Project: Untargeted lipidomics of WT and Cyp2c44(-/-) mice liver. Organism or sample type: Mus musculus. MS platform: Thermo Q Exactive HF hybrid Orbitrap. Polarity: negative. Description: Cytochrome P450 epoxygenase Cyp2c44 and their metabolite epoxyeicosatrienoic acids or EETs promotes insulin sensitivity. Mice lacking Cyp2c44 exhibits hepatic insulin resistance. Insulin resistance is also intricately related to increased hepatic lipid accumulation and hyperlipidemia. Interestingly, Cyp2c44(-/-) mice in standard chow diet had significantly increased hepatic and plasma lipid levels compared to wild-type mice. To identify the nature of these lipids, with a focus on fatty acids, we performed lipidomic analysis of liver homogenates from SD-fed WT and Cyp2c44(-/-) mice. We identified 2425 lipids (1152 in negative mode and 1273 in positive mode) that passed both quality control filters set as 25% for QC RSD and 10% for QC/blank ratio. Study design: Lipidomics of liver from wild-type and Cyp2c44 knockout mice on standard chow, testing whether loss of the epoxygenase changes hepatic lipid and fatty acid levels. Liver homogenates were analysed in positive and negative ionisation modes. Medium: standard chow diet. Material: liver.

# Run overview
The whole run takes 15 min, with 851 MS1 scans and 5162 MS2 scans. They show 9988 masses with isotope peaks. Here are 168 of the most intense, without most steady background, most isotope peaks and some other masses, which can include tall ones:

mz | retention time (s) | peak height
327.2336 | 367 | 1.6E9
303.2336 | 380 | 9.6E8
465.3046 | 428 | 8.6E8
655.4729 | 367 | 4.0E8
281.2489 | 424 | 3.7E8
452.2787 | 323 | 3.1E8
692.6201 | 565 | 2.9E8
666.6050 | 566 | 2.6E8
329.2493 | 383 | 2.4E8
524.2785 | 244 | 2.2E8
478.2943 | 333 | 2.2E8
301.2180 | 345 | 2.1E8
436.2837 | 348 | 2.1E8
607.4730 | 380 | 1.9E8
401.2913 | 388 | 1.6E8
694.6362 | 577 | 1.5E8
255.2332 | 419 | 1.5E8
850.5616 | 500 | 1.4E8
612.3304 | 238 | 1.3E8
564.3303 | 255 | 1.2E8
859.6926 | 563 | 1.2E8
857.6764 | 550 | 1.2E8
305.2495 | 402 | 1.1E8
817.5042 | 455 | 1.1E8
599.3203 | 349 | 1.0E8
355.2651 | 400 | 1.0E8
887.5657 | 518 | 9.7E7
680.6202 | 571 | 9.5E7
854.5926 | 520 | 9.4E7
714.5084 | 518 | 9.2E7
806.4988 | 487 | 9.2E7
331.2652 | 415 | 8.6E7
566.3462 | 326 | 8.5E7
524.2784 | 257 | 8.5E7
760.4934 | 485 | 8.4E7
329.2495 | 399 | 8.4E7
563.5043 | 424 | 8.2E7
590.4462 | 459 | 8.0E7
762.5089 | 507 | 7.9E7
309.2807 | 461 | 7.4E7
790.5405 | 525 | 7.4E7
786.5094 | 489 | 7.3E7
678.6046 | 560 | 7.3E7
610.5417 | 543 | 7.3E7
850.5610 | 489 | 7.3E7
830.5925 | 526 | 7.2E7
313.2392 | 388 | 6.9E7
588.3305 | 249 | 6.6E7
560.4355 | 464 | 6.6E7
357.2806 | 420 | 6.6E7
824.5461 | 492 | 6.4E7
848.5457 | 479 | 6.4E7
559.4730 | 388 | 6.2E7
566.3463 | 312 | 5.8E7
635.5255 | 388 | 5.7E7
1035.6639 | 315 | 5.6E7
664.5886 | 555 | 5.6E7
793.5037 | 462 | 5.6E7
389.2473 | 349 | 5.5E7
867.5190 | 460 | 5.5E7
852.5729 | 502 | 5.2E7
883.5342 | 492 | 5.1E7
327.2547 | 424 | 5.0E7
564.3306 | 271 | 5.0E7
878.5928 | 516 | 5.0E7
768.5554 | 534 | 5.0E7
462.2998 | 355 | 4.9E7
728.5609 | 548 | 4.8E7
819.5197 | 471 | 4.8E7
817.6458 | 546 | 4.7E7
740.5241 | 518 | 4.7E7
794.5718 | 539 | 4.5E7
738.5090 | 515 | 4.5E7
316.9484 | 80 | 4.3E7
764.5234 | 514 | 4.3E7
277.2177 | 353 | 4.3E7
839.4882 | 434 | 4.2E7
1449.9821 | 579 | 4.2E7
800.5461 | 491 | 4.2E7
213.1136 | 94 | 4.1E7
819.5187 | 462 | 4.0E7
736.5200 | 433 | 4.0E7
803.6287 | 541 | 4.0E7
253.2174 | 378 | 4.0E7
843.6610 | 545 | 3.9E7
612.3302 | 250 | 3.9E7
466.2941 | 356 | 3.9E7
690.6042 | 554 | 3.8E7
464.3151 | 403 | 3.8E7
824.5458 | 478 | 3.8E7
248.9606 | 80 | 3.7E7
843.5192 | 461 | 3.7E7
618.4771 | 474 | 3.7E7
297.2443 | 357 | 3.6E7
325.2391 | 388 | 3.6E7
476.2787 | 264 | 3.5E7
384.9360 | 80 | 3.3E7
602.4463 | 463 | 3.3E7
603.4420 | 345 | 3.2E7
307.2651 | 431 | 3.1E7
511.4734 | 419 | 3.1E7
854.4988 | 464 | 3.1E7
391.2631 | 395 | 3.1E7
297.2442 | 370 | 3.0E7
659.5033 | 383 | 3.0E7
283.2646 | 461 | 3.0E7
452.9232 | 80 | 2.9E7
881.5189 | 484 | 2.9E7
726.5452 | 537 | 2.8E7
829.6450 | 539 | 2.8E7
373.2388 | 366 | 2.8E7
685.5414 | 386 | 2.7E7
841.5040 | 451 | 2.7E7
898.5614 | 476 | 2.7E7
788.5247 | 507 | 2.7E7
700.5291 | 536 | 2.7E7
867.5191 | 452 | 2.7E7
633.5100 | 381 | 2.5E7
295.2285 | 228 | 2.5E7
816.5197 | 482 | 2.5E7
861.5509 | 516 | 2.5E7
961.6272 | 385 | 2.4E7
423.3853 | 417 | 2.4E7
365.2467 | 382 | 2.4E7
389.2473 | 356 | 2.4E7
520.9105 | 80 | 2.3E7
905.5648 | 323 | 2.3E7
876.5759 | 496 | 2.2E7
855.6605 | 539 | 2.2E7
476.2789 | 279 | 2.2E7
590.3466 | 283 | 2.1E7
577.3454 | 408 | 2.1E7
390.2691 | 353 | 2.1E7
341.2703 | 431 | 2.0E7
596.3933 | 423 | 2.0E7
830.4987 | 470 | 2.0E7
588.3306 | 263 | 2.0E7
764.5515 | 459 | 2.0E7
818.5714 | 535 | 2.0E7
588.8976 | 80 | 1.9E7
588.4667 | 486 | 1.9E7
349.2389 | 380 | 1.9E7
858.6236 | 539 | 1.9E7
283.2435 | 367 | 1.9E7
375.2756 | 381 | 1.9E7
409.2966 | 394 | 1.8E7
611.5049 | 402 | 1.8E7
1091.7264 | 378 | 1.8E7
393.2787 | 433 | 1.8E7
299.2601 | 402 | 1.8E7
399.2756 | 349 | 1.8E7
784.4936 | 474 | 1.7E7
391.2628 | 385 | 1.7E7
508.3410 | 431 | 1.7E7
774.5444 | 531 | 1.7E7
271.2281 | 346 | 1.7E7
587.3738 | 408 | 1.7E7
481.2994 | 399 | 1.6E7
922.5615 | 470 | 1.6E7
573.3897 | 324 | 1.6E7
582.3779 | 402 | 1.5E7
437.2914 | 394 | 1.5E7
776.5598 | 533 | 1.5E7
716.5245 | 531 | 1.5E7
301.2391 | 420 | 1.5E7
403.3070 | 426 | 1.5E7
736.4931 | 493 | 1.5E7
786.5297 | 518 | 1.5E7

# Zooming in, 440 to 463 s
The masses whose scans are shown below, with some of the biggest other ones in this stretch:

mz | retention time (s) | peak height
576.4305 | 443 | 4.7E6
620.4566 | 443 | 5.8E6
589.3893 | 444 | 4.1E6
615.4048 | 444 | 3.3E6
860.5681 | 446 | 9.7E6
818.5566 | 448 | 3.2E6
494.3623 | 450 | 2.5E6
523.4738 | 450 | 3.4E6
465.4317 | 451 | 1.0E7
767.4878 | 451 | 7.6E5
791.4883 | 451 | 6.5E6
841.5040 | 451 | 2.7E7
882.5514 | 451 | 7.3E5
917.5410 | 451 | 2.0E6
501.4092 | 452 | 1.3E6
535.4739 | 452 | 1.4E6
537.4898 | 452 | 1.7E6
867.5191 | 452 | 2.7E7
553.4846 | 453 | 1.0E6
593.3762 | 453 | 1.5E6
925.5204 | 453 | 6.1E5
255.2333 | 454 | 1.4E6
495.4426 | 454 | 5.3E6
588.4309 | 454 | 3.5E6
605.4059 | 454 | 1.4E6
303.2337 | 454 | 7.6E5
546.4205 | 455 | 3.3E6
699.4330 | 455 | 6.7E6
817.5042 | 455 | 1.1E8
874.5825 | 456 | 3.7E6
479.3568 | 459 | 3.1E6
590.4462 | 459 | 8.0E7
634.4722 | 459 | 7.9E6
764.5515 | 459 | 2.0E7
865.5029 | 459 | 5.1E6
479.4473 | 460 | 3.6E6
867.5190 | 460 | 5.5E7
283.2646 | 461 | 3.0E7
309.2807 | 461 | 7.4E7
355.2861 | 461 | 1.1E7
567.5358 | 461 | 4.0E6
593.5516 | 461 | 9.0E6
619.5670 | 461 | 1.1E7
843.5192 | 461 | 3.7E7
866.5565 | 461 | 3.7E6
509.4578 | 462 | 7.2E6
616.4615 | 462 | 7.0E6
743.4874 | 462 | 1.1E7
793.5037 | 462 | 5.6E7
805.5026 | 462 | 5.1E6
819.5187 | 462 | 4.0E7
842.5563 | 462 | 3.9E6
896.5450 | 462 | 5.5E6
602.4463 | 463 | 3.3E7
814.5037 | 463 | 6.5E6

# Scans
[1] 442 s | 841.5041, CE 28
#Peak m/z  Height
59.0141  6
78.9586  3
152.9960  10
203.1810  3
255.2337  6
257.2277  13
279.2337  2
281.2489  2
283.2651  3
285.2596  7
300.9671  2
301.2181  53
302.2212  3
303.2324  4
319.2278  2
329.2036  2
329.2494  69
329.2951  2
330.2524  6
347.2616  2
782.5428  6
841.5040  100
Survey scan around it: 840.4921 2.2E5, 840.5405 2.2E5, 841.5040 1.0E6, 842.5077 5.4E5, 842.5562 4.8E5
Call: Fragments are those of a phosphatidylglycerol (or its isomer BMP). Mass fits PG 20:5_22:5, C48H75O10P, as [M-H]-.
Peak assignments: 841.5040 = C48H74O10P- (precursor); 329.2494 = C22H33O2-; 303.2324 = C20H31O2-; 301.2181 = C20H29O2-; 285.2596 = C21H33-; 257.2277 = C19H29-; 255.2337 = C16H31O2-; 203.1810 = C15H23-; 152.9960 = C3H6O5P-; 78.9586 = O3P-; 59.0141 = C2H3O2-

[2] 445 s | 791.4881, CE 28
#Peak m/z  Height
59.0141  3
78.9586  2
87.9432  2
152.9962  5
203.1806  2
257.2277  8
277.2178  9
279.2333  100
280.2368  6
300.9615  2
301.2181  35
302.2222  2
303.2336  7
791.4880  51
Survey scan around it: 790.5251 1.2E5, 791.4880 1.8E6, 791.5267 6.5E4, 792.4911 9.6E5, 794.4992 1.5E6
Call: Lipid: PG 18:2_20:5 (C44H73O10P, [M-H]-).
Peak assignments: 791.4880 = C44H72O10P- (precursor); 303.2336 = C20H31O2-; 301.2181 = C20H29O2-; 279.2333 = C18H31O2-; 277.2178 = C18H29O2-; 257.2277 = C19H29-; 152.9962 = C3H6O5P-

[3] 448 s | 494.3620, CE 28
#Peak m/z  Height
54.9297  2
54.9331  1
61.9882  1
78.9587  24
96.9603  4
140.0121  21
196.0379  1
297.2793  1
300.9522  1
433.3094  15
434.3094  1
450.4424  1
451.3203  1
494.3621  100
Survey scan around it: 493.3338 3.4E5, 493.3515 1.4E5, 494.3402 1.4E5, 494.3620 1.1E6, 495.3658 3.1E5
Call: C25H53NO6P-; most likely C25H54NO6P as [M-H]-. No structure assigned.
Peak assignments: 494.3621 = C25H53NO6P- (precursor); 433.3094 = C23H46O5P-; 196.0379 = C5H11NO5P-; 140.0121 = C2H7NO4P-; 78.9587 = O3P-

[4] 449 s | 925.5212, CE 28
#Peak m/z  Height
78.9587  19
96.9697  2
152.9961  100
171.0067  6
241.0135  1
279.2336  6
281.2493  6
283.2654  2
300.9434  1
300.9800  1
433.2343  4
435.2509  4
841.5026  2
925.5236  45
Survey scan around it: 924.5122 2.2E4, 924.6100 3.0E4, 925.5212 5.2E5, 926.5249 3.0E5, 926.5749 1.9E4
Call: C45H83O15P2-; most likely C45H84O15P2 as [M-H]-. No structure assigned. Class: Glycerophospholipids.
Peak assignments: 925.5236 = C45H83O15P2- (precursor); 281.2493 = C18H33O2-; 279.2336 = C18H31O2-; 171.0067 = C3H8O6P-; 152.9961 = C3H6O5P-; 78.9587 = O3P-

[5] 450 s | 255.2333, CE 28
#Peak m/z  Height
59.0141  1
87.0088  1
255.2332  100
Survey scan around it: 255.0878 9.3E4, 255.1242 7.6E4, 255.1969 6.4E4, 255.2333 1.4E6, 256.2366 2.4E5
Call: The ion is C16H31O2-. This scan alone may not settle the call.

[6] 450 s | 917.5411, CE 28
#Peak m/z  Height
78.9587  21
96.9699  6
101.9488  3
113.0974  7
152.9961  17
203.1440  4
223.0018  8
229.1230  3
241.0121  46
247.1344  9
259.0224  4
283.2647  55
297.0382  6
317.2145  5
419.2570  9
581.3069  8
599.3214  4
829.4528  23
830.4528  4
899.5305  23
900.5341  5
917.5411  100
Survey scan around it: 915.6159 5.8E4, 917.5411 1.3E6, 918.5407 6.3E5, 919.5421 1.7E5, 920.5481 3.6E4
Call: C47H82O15P-; most likely C47H83O15P as [M-H]-. No structure assigned. Class: Glycerophospholipids.
Peak assignments: 917.5411 = C47H82O15P- (precursor); 899.5305 = C47H80O14P-; 829.4528 = C42H70O14P-; 599.3214 = C27H52O12P-; 419.2570 = C21H40O6P-; 297.0382 = C9H14O9P-; 283.2647 = C18H35O2-; 259.0224 = C6H12O9P-; 247.1344 = C15H19O3-; 241.0121 = C6H10O8P-; 229.1230 = C15H17O2-; 223.0018 = C6H8O7P-; 203.1440 = C14H19O-; 152.9961 = C3H6O5P-; 113.0974 = C7H13O-; 96.9699 = H2O4P-; 78.9587 = O3P-

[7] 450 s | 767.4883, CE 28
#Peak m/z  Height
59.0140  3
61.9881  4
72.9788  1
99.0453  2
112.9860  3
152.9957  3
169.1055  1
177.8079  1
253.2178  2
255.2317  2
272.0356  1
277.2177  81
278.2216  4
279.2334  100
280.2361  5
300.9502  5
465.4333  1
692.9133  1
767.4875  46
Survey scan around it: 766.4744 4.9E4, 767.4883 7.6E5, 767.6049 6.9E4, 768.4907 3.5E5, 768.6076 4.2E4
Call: Level 3: PG 18:2_18:3 | C42H73O10P | [M-H]-.
Peak assignments: 767.4875 = C42H72O10P- (precursor); 279.2334 = C18H31O2-; 277.2177 = C18H29O2-

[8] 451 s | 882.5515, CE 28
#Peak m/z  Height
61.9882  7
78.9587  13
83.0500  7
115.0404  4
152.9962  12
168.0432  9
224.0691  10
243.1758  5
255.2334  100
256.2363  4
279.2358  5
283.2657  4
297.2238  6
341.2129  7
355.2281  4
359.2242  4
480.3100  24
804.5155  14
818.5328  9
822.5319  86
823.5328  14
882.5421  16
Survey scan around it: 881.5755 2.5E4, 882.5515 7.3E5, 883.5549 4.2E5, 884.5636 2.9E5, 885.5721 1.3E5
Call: C47H81NO12P-; most likely C46H80NO10P as [M+HCOO]-. No structure assigned. Class: Glycerophospholipids.
Peak assignments: 882.5421 = C47H81NO12P- (precursor); 822.5319 = C45H77NO10P-; 804.5155 = C42H77O12P-•; 480.3100 = C23H47NO7P-; 355.2281 = C23H31O3-; 341.2129 = C22H29O3-; 297.2238 = C21H29O-; 283.2657 = C18H35O2-; 255.2334 = C16H31O2-; 243.1758 = C17H23O-; 224.0691 = C7H15NO5P-; 168.0432 = C4H11NO4P-; 152.9962 = C3H6O5P-; 115.0404 = C5H7O3-; 83.0500 = C5H7O-; 78.9587 = O3P-

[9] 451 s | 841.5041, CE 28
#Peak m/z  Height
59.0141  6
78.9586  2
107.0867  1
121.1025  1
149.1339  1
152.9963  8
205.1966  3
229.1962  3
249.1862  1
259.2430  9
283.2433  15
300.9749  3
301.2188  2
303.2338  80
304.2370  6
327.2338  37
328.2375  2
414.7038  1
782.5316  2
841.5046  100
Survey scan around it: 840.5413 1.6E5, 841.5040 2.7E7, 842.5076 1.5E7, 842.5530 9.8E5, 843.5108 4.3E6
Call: Level 3: PG 20:4_22:6 | C48H75O10P | [M-H]-.
Peak assignments: 841.5046 = C48H74O10P- (precursor); 327.2338 = C22H31O2-; 303.2338 = C20H31O2-; 300.9749 = C10H6O9P-; 283.2433 = C21H31-; 259.2430 = C19H31-; 229.1962 = C17H25-; 152.9963 = C3H6O5P-; 59.0141 = C2H3O2-

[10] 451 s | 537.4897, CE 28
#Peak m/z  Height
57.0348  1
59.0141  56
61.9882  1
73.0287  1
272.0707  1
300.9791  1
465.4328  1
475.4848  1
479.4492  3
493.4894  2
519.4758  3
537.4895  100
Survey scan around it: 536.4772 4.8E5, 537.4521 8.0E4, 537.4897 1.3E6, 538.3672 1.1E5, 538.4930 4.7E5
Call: Tentative composition C34H65O4-.
Peak assignments: 537.4895 = C34H65O4- (precursor); 479.4492 = C31H59O3-; 59.0141 = C2H3O2-

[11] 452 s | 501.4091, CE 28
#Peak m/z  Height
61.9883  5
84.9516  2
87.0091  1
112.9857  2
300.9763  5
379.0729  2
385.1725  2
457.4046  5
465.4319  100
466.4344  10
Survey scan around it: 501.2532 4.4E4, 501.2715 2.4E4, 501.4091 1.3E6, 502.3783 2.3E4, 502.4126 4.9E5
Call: Losses from the precursor: HCl to 465.4319. Ranked ion formulas (unconfirmed): C30H58ClO3- 0.16.

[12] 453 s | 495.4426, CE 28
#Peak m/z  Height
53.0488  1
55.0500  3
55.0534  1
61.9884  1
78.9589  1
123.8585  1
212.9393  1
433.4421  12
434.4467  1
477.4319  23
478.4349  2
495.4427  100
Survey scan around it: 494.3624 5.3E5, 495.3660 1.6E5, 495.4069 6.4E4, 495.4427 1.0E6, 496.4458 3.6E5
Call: C31H59O4-; most likely C31H60O4 as [M-H]-. No structure assigned. Class: Fatty Acyls.
Peak assignments: 495.4427 = C31H59O4- (precursor); 477.4319 = C31H57O3-; 433.4421 = C30H57O-

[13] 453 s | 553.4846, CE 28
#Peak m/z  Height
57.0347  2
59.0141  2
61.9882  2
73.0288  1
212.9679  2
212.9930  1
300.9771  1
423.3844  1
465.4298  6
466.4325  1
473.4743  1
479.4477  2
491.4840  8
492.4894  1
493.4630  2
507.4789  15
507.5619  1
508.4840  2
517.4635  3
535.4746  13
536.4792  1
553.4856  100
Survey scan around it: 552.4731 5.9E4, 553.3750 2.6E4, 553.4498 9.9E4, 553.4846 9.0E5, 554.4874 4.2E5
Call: The ion is C34H65O5-. Class: Fatty Acyls.
Peak assignments: 553.4856 = C34H65O5- (precursor); 535.4746 = C34H63O4-; 517.4635 = C34H61O3-; 507.4789 = C33H63O3-; 493.4630 = C32H61O3-; 491.4840 = C33H63O2-; 479.4477 = C31H59O3-; 473.4743 = C33H61O-; 423.3844 = C27H51O3-; 73.0288 = C3H5O2-; 59.0141 = C2H3O2-; 57.0347 = C3H5O-

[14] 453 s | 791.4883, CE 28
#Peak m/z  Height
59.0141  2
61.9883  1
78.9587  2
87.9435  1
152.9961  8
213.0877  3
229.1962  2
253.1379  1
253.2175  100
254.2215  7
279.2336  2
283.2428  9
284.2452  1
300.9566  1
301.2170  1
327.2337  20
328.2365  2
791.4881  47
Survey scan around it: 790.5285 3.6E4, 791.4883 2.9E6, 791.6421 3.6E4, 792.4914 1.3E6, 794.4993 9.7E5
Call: Level 3: PG 16:1_22:6 | C44H73O10P | [M-H]-.
Peak assignments: 791.4881 = C44H72O10P- (precursor); 327.2337 = C22H31O2-; 283.2428 = C21H31-; 253.2175 = C16H29O2-; 152.9961 = C3H6O5P-

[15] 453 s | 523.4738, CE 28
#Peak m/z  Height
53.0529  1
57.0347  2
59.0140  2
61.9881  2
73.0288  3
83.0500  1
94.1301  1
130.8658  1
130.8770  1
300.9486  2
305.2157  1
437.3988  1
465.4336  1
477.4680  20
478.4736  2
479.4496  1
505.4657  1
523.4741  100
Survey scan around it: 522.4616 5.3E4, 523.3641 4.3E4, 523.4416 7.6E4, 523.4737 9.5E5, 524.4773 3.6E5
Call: The ion is C33H63O4-.
Peak assignments: 523.4741 = C33H63O4- (precursor); 479.4496 = C31H59O3-; 477.4680 = C32H61O2-; 465.4336 = C30H57O3-; 437.3988 = C28H53O3-; 73.0288 = C3H5O2-; 59.0140 = C2H3O2-; 57.0347 = C3H5O-

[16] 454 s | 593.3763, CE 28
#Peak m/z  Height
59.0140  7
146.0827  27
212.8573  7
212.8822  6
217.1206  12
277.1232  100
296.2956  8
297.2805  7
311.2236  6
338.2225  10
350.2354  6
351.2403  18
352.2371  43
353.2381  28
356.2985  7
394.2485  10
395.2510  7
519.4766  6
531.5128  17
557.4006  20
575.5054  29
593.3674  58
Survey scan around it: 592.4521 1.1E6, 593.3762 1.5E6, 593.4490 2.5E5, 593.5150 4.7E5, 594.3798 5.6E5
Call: Losses from the precursor: HCl to 557.4006. Low-mass fragments fit 146.0827 C6H12NO3-, 59.0140 C2H3O2-.

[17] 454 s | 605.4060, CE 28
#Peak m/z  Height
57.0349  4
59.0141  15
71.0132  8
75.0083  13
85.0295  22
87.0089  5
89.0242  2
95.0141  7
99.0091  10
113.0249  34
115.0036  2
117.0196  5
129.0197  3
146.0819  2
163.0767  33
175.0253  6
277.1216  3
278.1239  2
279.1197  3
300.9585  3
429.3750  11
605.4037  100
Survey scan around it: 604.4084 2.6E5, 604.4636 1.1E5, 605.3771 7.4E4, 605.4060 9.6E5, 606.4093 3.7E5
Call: C35H57O8-; most likely C35H58O8 as [M-H]-. No structure assigned.
Candidates for C35H58O8 [M-H]-, with the chance of each: Cc1c(C)c2c(c(C)c1OC1OC(C(=O)O)C(O)C(O)C1O)CCC(C)(CCCC(C)CCCC(C)CCCC(C)C)O2 (in silico) 0.19; not listed 0.81
Peak assignments: 605.4037 = C35H57O8- (precursor); 429.3750 = C29H49O2-; 175.0253 = C6H7O6-; 163.0767 = C10H11O2-; 129.0197 = C5H5O4-; 117.0196 = C4H5O4-; 115.0036 = C4H3O4-; 113.0249 = C5H5O3-; 99.0091 = C4H3O3-; 95.0141 = C5H3O2-; 89.0242 = C3H5O3-; 87.0089 = C3H3O3-; 85.0295 = C4H5O2-; 75.0083 = C2H3O3-; 71.0132 = C3H3O2-; 59.0141 = C2H3O2-; 57.0349 = C3H5O-

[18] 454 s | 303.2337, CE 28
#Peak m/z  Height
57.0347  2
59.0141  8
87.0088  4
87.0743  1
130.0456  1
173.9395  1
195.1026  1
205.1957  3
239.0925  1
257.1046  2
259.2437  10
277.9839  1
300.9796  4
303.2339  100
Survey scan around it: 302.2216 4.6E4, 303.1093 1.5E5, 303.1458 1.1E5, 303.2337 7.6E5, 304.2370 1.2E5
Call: The ion is C20H31O2-. Possibly formed in the source.
Peak assignments: 303.2339 = C20H31O2- (precursor); 259.2437 = C19H31-; 205.1957 = C15H25-; 59.0141 = C2H3O2-; 57.0347 = C3H5O-

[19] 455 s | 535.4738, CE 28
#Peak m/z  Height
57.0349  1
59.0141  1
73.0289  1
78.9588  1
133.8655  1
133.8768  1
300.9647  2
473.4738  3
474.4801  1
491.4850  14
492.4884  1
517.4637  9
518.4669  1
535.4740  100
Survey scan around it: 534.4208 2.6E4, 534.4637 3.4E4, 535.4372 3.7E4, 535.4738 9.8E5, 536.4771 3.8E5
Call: Appears at about the same time as scan 13, whose fragments include this mass, so it may be a piece formed before the scan. Going by this scan only: The ion is C34H63O4-. Class: Fatty Acyls.
Peak assignments: 535.4740 = C34H63O4- (precursor); 517.4637 = C34H61O3-; 491.4850 = C33H63O2-; 473.4738 = C33H61O-; 59.0141 = C2H3O2-; 57.0349 = C3H5O-

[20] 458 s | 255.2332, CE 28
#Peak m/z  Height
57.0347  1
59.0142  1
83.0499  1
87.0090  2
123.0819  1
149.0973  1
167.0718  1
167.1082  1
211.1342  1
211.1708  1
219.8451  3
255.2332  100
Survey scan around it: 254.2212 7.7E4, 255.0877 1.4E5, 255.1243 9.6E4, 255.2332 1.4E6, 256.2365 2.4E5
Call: The ion is C16H31O2-. Possibly formed in the source.

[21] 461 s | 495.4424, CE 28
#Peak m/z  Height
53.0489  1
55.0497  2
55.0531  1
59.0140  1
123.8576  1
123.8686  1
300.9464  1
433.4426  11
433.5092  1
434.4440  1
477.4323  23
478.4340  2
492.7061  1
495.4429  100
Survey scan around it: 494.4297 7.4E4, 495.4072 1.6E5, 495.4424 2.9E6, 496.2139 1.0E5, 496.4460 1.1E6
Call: C31H59O4-; most likely C31H60O4 as [M-H]-. No structure assigned. Class: Fatty Acyls.
Peak assignments: 495.4429 = C31H59O4- (precursor); 477.4323 = C31H57O3-; 433.4426 = C30H57O-

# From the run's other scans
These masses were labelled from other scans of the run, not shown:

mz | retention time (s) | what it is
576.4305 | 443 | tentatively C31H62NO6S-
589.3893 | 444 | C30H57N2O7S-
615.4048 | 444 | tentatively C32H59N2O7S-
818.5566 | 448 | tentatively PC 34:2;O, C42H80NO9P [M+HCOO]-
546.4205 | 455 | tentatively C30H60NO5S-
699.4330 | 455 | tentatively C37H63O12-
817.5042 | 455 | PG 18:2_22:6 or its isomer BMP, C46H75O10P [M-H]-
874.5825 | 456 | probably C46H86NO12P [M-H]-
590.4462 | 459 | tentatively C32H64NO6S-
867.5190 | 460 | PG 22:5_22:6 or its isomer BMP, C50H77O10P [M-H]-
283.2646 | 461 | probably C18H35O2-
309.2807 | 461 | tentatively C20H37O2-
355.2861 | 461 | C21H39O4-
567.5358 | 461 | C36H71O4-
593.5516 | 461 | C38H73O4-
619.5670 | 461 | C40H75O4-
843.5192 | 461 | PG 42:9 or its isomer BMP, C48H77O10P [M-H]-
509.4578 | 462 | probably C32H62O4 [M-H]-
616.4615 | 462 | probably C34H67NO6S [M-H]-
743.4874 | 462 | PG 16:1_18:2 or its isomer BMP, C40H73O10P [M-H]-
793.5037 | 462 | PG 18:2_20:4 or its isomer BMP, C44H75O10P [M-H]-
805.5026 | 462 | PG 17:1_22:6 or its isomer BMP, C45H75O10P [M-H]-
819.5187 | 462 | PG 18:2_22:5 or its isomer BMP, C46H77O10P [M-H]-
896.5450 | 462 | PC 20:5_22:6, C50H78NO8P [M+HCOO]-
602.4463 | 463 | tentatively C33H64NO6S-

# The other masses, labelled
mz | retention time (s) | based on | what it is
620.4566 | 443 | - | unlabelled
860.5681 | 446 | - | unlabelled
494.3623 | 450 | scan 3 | probably C25H54NO6P [M-H]-
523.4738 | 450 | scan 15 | C33H63O4-
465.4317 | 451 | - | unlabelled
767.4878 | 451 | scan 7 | PG 18:2_18:3 or its isomer BMP, C42H73O10P [M-H]-
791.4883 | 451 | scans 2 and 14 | PG 18:2_20:5 or its isomer BMP, C44H73O10P [M-H]-
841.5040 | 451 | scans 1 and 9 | PG 20:5_22:5 or its isomer BMP, C48H75O10P [M-H]-
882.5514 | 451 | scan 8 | probably C46H80NO10P [M+HCOO]-
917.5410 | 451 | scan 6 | probably C47H83O15P [M-H]-
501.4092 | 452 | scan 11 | unlabelled
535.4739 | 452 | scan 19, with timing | C34H63O4-, probably an in-source fragment of the molecule that gives 553.4846 (C34H65O5-)
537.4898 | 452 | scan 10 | tentatively C34H65O4-
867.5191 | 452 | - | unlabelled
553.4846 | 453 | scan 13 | C34H65O5-
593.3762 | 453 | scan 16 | unlabelled
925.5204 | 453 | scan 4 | probably C45H84O15P2 [M-H]-
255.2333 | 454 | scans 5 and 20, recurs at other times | probably C16H31O2- (perhaps background, or a peak's tail)
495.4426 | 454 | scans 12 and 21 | probably C31H60O4 [M-H]-
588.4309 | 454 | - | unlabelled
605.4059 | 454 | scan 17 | probably C35H58O8 [M-H]-
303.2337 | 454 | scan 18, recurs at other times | probably C20H31O2- (perhaps background, or a peak's tail)
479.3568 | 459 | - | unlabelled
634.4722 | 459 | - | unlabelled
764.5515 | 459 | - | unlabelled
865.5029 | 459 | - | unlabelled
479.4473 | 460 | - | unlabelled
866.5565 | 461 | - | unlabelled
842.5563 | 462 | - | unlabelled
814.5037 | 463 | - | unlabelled